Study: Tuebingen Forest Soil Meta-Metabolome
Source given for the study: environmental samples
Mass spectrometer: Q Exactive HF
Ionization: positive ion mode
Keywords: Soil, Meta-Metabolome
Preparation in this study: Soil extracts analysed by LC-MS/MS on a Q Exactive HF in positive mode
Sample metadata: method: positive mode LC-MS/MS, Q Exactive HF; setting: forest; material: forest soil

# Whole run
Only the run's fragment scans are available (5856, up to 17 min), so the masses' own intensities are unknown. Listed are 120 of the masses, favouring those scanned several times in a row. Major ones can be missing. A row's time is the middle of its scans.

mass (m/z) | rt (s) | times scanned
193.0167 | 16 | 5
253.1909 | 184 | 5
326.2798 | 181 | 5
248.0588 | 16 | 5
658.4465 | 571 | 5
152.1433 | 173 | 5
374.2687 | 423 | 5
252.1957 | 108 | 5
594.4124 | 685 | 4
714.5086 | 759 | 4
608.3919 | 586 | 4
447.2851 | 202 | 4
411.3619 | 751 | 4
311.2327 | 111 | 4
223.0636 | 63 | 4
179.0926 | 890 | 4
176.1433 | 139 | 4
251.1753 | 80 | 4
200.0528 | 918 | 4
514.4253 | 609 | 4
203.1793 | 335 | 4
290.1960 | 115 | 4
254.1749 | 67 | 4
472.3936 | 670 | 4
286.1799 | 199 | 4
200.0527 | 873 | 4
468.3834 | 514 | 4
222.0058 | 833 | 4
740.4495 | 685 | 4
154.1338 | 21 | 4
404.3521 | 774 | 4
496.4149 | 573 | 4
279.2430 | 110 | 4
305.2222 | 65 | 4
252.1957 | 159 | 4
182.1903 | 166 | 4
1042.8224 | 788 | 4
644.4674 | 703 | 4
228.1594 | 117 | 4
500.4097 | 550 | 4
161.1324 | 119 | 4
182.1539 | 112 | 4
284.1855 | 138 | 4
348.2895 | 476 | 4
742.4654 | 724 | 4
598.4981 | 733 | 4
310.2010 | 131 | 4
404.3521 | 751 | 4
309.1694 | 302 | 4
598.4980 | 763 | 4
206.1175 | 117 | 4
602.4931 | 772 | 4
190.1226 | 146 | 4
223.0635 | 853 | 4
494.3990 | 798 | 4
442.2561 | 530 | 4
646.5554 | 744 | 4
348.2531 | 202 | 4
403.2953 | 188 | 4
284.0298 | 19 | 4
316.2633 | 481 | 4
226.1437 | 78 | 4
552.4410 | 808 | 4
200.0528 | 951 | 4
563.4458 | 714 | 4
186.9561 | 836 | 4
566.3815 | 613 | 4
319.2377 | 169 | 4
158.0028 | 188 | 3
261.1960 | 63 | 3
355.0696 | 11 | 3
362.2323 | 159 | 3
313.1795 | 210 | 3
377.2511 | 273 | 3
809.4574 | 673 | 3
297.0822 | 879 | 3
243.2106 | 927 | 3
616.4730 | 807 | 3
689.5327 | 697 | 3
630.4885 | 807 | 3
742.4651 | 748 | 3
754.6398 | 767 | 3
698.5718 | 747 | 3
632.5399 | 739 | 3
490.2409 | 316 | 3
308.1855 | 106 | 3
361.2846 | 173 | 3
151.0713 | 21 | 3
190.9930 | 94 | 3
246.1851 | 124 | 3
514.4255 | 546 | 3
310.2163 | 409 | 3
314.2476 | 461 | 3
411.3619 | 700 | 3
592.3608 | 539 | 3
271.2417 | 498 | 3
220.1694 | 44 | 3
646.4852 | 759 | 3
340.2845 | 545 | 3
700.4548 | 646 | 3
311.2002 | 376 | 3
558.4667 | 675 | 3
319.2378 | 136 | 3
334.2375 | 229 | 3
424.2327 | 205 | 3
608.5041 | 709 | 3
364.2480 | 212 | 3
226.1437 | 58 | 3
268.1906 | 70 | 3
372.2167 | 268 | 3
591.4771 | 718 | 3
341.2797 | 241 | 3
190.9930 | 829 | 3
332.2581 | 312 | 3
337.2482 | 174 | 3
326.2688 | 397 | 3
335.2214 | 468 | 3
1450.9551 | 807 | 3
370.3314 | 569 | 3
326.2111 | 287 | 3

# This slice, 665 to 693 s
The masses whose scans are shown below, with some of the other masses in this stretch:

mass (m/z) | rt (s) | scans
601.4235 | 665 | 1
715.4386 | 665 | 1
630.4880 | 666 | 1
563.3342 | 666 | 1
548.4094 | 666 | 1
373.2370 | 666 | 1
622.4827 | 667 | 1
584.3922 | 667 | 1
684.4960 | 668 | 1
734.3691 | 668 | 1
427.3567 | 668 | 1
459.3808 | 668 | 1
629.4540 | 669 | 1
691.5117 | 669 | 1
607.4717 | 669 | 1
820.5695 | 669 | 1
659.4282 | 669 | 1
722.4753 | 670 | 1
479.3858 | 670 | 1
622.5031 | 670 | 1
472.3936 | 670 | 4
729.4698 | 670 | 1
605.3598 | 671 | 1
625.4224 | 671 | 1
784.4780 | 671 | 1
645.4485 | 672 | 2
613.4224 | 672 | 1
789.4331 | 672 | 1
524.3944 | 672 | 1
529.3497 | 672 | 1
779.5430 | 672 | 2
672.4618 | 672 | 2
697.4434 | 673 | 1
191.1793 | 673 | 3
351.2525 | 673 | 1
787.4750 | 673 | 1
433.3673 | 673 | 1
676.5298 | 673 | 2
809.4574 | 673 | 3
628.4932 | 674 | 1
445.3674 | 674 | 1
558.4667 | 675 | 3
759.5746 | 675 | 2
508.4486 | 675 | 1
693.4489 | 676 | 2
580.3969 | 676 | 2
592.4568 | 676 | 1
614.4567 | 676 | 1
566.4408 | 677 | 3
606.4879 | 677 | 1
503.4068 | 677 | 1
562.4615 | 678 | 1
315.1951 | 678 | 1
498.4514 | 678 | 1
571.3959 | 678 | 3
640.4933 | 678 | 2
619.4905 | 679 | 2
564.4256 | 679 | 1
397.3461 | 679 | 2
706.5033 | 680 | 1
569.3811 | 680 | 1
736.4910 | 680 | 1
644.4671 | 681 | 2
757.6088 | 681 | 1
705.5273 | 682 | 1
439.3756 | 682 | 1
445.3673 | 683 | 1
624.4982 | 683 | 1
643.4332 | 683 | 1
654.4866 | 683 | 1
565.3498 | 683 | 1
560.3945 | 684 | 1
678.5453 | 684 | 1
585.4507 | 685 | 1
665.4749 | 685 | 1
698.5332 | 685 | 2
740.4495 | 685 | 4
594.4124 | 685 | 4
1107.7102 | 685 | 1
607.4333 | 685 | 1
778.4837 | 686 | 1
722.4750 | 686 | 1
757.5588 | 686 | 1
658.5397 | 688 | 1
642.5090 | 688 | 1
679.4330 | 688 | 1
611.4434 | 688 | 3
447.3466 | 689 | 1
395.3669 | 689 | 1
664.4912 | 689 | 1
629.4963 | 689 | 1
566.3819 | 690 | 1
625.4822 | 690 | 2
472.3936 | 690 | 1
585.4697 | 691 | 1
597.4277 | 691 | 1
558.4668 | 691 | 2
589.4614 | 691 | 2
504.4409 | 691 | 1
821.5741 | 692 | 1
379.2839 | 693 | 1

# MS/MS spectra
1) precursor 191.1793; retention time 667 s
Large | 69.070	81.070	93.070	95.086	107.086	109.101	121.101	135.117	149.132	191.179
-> The ion is C14H23+.
Peak assignments:
- 191.179 = C14H23+ (precursor)
- 109.101 = C8H13+ (loss of C6H10)
- 107.086 = C8H11+ (loss of C6H12)
- 95.086 = C7H11+ (loss of C7H12)
- 93.070 = C7H9+ (loss of C7H14)
- 81.070 = C6H9+
- 69.070 = C5H9+

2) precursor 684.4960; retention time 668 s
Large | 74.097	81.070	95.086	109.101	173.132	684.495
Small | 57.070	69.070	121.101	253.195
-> Candidate ion formulas, none certain: C38H71NO7P+, score 0.66. Top candidate: [M+H]+ of C38H70NO7P. Assuming C38H71NO7P+: assigned product ions: 253.195 C19H25+, 109.101 C8H13+, 95.086 C7H11+, 81.070 C6H9+, 74.097 C4H12N+, 69.070 C5H9+, 57.070 C4H9+.

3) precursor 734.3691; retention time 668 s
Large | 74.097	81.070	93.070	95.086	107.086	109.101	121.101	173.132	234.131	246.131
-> Low-mass fragments fit 109.101 C8H13+, 107.086 C8H11+, 95.086 C7H11+, 93.070 C7H9+, 81.070 C6H9+.

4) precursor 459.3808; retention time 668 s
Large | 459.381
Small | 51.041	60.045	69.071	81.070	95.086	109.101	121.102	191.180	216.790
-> Low-mass fragments fit 109.101 C8H13+, 95.086 C7H11+, 81.070 C6H9+.

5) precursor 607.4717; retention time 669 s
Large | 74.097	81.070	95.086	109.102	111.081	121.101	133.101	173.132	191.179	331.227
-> Tentative composition C40H63O4+. Another ion of the same compound would help confirm this.
Peak assignments:
- 331.227 = C21H31O3+
- 191.179 = C14H23+
- 111.081 = C7H11O+
- 109.102 = C8H13+
- 95.086 = C7H11+
- 81.070 = C6H9+

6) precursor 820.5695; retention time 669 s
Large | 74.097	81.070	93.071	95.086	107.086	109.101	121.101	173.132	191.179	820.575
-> Low-mass fragments fit 109.101 C8H13+, 107.086 C8H11+, 95.086 C7H11+, 81.070 C6H9+.

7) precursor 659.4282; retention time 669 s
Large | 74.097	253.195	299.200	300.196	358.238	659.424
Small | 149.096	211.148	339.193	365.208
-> Low-mass fragments fit 149.096 C10H13O+.

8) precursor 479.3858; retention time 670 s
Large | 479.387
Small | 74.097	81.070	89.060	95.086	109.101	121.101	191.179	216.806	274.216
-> Tentative composition C33H51O2+.
Peak assignments:
- 479.387 = C33H51O2+ (precursor)
- 191.179 = C14H23+
- 109.101 = C8H13+
- 95.086 = C7H11+
- 81.070 = C6H9+

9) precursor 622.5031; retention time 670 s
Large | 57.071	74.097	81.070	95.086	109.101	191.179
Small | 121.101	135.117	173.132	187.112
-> Tentative composition C37H68NO6+.
Peak assignments:
- 191.179 = C14H23+
- 187.112 = C13H15O+
- 109.101 = C8H13+
- 95.086 = C7H11+
- 81.070 = C6H9+
- 57.071 = C4H9+

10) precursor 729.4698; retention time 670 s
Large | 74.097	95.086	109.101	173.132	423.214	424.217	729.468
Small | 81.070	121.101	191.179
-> Low-mass fragments fit 109.101 C8H13+, 95.086 C7H11+, 81.070 C6H9+, 74.097 C4H12N+.

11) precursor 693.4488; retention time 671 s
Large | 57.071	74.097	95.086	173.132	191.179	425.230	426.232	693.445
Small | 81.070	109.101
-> Low-mass fragments fit 109.101 C8H13+, 95.086 C7H11+, 81.070 C6H9+.

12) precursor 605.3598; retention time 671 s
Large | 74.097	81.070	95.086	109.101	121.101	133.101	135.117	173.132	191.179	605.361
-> Low-mass fragments fit 109.101 C8H13+, 95.086 C7H11+, 81.070 C6H9+, 74.097 C4H12N+.

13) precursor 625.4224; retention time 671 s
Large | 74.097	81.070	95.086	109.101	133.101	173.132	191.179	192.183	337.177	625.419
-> Low-mass fragments fit 109.101 C8H13+, 95.086 C7H11+, 81.070 C6H9+, 74.097 C4H12N+.

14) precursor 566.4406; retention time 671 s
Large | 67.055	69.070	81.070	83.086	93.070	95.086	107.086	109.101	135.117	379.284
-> Tentative composition C33H60NO6+.
Peak assignments:
- 379.284 = C23H39O4+
- 109.101 = C8H13+
- 107.086 = C8H11+
- 95.086 = C7H11+
- 93.070 = C7H9+
- 83.086 = C6H11+
- 81.070 = C6H9+
- 69.070 = C5H9+
- 67.055 = C5H7+

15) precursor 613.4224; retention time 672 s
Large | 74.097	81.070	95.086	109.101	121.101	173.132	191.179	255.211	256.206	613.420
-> Tentative composition C34H62O7P+. Another ion of the same compound would help confirm this.
Peak assignments:
- 613.420 = C34H62O7P+ (precursor)
- 255.211 = C19H27+
- 191.179 = C14H23+
- 109.101 = C8H13+
- 95.086 = C7H11+
- 81.070 = C6H9+

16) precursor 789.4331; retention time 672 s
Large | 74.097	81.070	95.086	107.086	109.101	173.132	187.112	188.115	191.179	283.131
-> Low-mass fragments fit 109.101 C8H13+, 107.086 C8H11+, 95.086 C7H11+, 81.070 C6H9+.

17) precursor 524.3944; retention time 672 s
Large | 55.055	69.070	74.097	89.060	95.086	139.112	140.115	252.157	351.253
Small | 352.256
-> Tentative composition C30H54NO6+.
Peak assignments:
- 351.253 = C21H35O4+
- 139.112 = C9H15O+
- 95.086 = C7H11+
- 74.097 = C4H12N+
- 69.070 = C5H9+
- 55.055 = C4H7+

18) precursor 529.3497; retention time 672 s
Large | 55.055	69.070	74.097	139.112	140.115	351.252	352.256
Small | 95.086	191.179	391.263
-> Tentative composition C30H50NaO6+. Another ion of the same compound would help confirm this.
Peak assignments:
- 391.263 = C27H35O2+
- 351.252 = C21H35O4+
- 191.179 = C14H23+
- 139.112 = C9H15O+
- 95.086 = C7H11+
- 69.070 = C5H9+
- 55.055 = C4H7+

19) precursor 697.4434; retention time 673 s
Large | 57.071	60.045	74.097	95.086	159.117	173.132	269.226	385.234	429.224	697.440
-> Low-mass fragments fit 95.086 C7H11+.

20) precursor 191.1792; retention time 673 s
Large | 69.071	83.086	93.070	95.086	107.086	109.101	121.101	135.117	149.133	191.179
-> The ion is C14H23+.
Peak assignments:
- 191.179 = C14H23+ (precursor)
- 109.101 = C8H13+ (loss of C6H10)
- 107.086 = C8H11+ (loss of C6H12)
- 95.086 = C7H11+ (loss of C7H12)
- 93.070 = C7H9+ (loss of C7H14)
- 83.086 = C6H11+
- 69.071 = C5H9+

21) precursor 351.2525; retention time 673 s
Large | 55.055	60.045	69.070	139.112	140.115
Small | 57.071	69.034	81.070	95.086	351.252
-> C21H35O4+; most likely C21H34O4 as [M+H]+. No structure assigned.
Peak assignments:
- 351.252 = C21H35O4+ (precursor)
- 139.112 = C9H15O+
- 95.086 = C7H11+
- 81.070 = C6H9+
- 69.070 = C5H9+
- 69.034 = C4H5O+
- 57.071 = C4H9+
- 55.055 = C4H7+

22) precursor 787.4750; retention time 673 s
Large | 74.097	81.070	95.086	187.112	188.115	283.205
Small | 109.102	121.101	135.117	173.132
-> Low-mass fragments fit 109.102 C8H13+, 95.086 C7H11+, 81.070 C6H9+.

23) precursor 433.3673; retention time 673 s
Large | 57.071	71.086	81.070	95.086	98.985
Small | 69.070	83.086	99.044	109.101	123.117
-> Tentative composition C28H49O3+. Some main peaks are unassigned, so the spectrum may be mixed.

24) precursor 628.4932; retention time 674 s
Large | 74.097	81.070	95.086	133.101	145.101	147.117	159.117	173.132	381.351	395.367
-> Tentative composition C39H66NO5+.
Peak assignments:
- 395.367 = C29H47+
- 381.351 = C28H45+
- 95.086 = C7H11+
- 81.070 = C6H9+
- 74.097 = C4H12N+

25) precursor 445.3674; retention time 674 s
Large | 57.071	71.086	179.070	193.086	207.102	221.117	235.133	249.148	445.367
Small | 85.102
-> Tentative composition C29H49O3+.
Peak assignments:
- 445.367 = C29H49O3+ (precursor)
- 249.148 = C15H21O3+
- 235.133 = C14H19O3+
- 221.117 = C13H17O3+
- 207.102 = C12H15O3+
- 193.086 = C11H13O3+
- 179.070 = C10H11O3+
- 85.102 = C6H13+
- 71.086 = C5H11+
- 57.071 = C4H9+

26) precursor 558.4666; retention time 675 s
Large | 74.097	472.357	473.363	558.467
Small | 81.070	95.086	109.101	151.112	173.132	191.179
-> Low-mass fragments fit 151.112 C10H15O+, 109.101 C8H13+, 95.086 C7H11+, 81.070 C6H9+.

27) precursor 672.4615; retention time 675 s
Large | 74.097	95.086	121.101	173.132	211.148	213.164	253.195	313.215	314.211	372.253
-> Low-mass fragments fit 95.086 C7H11+, 74.097 C4H12N+.

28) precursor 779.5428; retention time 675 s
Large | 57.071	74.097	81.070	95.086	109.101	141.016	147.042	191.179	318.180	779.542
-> Low-mass fragments fit 109.101 C8H13+, 95.086 C7H11+, 81.070 C6H9+, 74.097 C4H12N+.

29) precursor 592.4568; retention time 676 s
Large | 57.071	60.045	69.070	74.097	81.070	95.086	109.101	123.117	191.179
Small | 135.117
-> Tentative composition C35H62NO6+.
Peak assignments:
- 191.179 = C14H23+
- 109.101 = C8H13+
- 95.086 = C7H11+
- 81.070 = C6H9+
- 69.070 = C5H9+
- 57.071 = C4H9+

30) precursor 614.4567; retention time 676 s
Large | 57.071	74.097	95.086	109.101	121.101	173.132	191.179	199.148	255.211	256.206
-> Low-mass fragments fit 109.101 C8H13+, 95.086 C7H11+, 74.097 C4H12N+.

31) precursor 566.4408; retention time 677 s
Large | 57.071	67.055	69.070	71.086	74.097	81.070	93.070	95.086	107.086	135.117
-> Tentative composition C33H60NO6+.
Peak assignments:
- 107.086 = C8H11+
- 95.086 = C7H11+
- 93.070 = C7H9+
- 81.070 = C6H9+
- 71.086 = C5H11+
- 69.070 = C5H9+
- 67.055 = C5H7+
- 57.071 = C4H9+

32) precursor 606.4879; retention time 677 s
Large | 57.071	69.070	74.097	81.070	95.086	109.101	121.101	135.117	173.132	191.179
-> Tentative composition C40H64NO3+. Another ion of the same compound would help confirm this.
Peak assignments:
- 191.179 = C14H23+
- 109.101 = C8H13+
- 95.086 = C7H11+
- 81.070 = C6H9+
- 74.097 = C4H12N+
- 69.070 = C5H9+
- 57.071 = C4H9+

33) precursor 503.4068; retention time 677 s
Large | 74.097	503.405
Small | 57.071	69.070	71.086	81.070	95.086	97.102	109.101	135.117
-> Tentative composition C30H56NaO4+. Another ion of the same compound would help confirm this.
Peak assignments:
- 503.405 = C30H56NaO4+ (precursor)
- 109.101 = C8H13+
- 97.102 = C7H13+
- 95.086 = C7H11+
- 81.070 = C6H9+
- 71.086 = C5H11+
- 69.070 = C5H9+
- 57.071 = C4H9+

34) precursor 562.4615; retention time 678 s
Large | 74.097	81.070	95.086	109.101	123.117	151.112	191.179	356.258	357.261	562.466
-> Candidate ion formulas, none certain: C38H60NO2+, score 0.85. Assuming C38H60NO2+: fragments: 356.258 C23H34NO2+, 191.179 C14H23+, 151.112 C10H15O+, 109.101 C8H13+, 95.086 C7H11+, 81.070 C6H9+, 74.097 C4H12N+.

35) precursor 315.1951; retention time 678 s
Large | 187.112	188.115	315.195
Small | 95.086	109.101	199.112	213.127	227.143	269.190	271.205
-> Formula C20H26O3, ion [M+H]+. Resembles 1,4a-dimethyl-9-oxo-7-propan-2-yl-3,4,10,10a-tetrahydro-2H-phenanthrene-1-carboxylic acid (CC(C)c1ccc2c(c1)C(=O)CC1C(C)(C(=O)O)CCCC21C) but not peak for peak; possibly an isomer. (Lipids and lipid-like molecules / Prenol lipids).
Peak assignments:
- 315.195 = C20H27O3+ (precursor)
- 271.205 = C19H27O+ (loss of CO2)
- 269.190 = C19H25O+ (loss of CH2O2)
- 227.143 = C16H19O+ (loss of C4H8O2)
- 213.127 = C15H17O+
- 199.112 = C14H15O+
- 187.112 = C13H15O+
- 109.101 = C8H13+

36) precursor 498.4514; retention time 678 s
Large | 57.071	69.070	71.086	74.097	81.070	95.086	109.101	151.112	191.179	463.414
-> Tentative composition C30H60NO4+.
Peak assignments:
- 463.414 = C30H55O3+ (loss of H2O + NH3)
- 191.179 = C14H23+
- 151.112 = C10H15O+
- 109.101 = C8H13+
- 95.086 = C7H11+
- 81.070 = C6H9+
- 74.097 = C4H12N+
- 71.086 = C5H11+
- 69.070 = C5H9+
- 57.071 = C4H9+

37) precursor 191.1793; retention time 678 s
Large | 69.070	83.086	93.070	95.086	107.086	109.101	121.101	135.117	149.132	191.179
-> The ion is C14H23+.
Peak assignments:
- 191.179 = C14H23+ (precursor)
- 109.101 = C8H13+ (loss of C6H10)
- 107.086 = C8H11+ (loss of C6H12)
- 95.086 = C7H11+ (loss of C7H12)
- 93.070 = C7H9+ (loss of C7H14)
- 83.086 = C6H11+
- 69.070 = C5H9+

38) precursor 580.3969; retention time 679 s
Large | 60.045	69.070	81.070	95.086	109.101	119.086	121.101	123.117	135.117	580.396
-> Low-mass fragments fit 119.086 C9H11+, 109.101 C8H13+, 95.086 C7H11+, 81.070 C6H9+.

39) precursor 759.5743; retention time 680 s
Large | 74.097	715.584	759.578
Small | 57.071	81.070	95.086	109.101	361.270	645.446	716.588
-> Mass differences fit CO2 to 715.584. Low-mass fragments fit 109.101 C8H13+, 95.086 C7H11+.

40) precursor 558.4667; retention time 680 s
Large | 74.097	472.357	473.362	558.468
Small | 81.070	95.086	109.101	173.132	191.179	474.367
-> Low-mass fragments fit 109.101 C8H13+, 95.086 C7H11+, 81.070 C6H9+, 74.097 C4H12N+.

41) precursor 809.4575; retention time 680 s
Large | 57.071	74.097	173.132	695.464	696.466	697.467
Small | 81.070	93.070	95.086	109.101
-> Low-mass fragments fit 109.101 C8H13+, 95.086 C7H11+, 93.070 C7H9+.

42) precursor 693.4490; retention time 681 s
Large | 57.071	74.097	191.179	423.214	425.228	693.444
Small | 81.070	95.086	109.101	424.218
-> Low-mass fragments fit 109.101 C8H13+, 95.086 C7H11+, 81.070 C6H9+, 74.097 C4H12N+.

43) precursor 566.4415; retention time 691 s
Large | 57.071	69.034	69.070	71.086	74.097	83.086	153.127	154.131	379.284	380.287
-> Tentative composition C33H60NO6+.
Peak assignments:
- 379.284 = C23H39O4+
- 153.127 = C10H17O+
- 83.086 = C6H11+
- 74.097 = C4H12N+
- 71.086 = C5H11+
- 69.070 = C5H9+
- 69.034 = C4H5O+
- 57.071 = C4H9+

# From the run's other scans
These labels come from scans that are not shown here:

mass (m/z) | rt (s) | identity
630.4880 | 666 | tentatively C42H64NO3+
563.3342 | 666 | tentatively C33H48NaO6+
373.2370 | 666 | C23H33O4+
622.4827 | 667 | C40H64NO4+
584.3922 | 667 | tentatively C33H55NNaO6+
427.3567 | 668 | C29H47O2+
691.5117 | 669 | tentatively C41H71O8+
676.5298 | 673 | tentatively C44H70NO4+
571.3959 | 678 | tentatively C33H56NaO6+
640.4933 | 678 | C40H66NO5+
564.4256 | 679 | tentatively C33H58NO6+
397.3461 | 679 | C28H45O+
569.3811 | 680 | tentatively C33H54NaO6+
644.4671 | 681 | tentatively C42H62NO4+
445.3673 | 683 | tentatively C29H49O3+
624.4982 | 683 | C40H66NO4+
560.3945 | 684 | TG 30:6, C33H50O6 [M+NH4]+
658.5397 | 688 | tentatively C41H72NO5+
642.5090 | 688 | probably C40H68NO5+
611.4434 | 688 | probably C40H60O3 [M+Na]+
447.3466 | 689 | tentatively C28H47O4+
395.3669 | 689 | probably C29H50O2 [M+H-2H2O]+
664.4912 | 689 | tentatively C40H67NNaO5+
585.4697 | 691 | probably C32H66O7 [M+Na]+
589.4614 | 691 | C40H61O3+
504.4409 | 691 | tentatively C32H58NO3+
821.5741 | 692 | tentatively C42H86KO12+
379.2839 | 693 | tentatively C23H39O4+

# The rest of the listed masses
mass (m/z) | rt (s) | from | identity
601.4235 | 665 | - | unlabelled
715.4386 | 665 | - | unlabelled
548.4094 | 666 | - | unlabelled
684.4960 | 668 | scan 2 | unlabelled
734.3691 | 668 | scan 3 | unlabelled
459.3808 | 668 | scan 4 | unlabelled
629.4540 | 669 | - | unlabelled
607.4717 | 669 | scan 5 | tentatively C40H63O4+
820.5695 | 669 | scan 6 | unlabelled
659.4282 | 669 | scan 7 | unlabelled
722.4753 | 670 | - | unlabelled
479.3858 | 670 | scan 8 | tentatively C33H51O2+
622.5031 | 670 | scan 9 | tentatively C37H68NO6+
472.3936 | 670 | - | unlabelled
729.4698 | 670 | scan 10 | unlabelled
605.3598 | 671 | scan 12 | unlabelled
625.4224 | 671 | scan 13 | unlabelled
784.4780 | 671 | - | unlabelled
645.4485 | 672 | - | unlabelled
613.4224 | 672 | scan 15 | tentatively C34H62O7P+
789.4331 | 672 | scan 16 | unlabelled
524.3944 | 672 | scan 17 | tentatively C30H54NO6+
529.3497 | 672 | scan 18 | tentatively C30H50NaO6+
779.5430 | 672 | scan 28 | unlabelled
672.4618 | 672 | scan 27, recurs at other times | unlabelled (perhaps background, or a peak's tail)
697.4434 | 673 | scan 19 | unlabelled
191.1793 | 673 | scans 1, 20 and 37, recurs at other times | C14H23+ (perhaps background, or a peak's tail)
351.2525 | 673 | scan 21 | probably C21H34O4 [M+H]+
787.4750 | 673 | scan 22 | unlabelled
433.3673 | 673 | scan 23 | tentatively C28H49O3+ (the spectrum may be mixed)
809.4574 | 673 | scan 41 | unlabelled
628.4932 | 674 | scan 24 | tentatively C39H66NO5+
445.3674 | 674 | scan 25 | tentatively C29H49O3+
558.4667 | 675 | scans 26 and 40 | unlabelled
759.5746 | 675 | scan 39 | unlabelled
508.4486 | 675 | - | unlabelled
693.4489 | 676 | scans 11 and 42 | unlabelled
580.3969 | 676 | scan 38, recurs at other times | unlabelled (perhaps background, or a peak's tail)
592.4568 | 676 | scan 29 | tentatively C35H62NO6+
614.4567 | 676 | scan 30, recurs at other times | unlabelled (perhaps background, or a peak's tail)
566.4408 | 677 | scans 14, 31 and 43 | tentatively C33H60NO6+
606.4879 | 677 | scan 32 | tentatively C40H64NO3+
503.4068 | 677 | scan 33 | tentatively C30H56NaO4+
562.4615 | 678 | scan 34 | unlabelled
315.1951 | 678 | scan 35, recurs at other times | tentatively 1,4a-dimethyl-9-oxo-7-propan-2-yl-3,4,10,10a-tetrahydro-2H-phenanthrene-1-carboxylic acid or an isomer, C20H26O3 [M+H]+ (perhaps background, or a peak's tail)
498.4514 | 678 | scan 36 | tentatively C30H60NO4+
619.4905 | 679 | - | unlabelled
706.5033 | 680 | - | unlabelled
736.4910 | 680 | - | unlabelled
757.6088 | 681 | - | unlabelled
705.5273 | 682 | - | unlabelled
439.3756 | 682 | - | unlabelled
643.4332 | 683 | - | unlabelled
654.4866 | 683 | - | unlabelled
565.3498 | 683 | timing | probably [M+Na]+ of the molecule that gives 560.3945 (TG 30:6)
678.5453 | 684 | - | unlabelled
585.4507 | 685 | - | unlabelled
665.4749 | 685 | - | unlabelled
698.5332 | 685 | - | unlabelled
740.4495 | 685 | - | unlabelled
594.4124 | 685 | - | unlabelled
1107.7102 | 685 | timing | probably [2M+Na]+ of the molecule that gives 560.3945 (TG 30:6)
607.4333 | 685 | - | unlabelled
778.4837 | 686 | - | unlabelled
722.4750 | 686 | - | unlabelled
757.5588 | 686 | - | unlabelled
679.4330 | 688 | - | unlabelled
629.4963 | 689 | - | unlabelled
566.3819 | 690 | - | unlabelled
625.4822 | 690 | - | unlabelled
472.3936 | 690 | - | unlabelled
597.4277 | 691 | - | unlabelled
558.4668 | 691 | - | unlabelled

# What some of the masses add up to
- At 684 s, 3 masses probably come from one molecule, TG 30:6 (C33H50O6): 560.3945 [M+NH4]+, 565.3498 [M+Na]+ and 1107.7102 [2M+Na]+.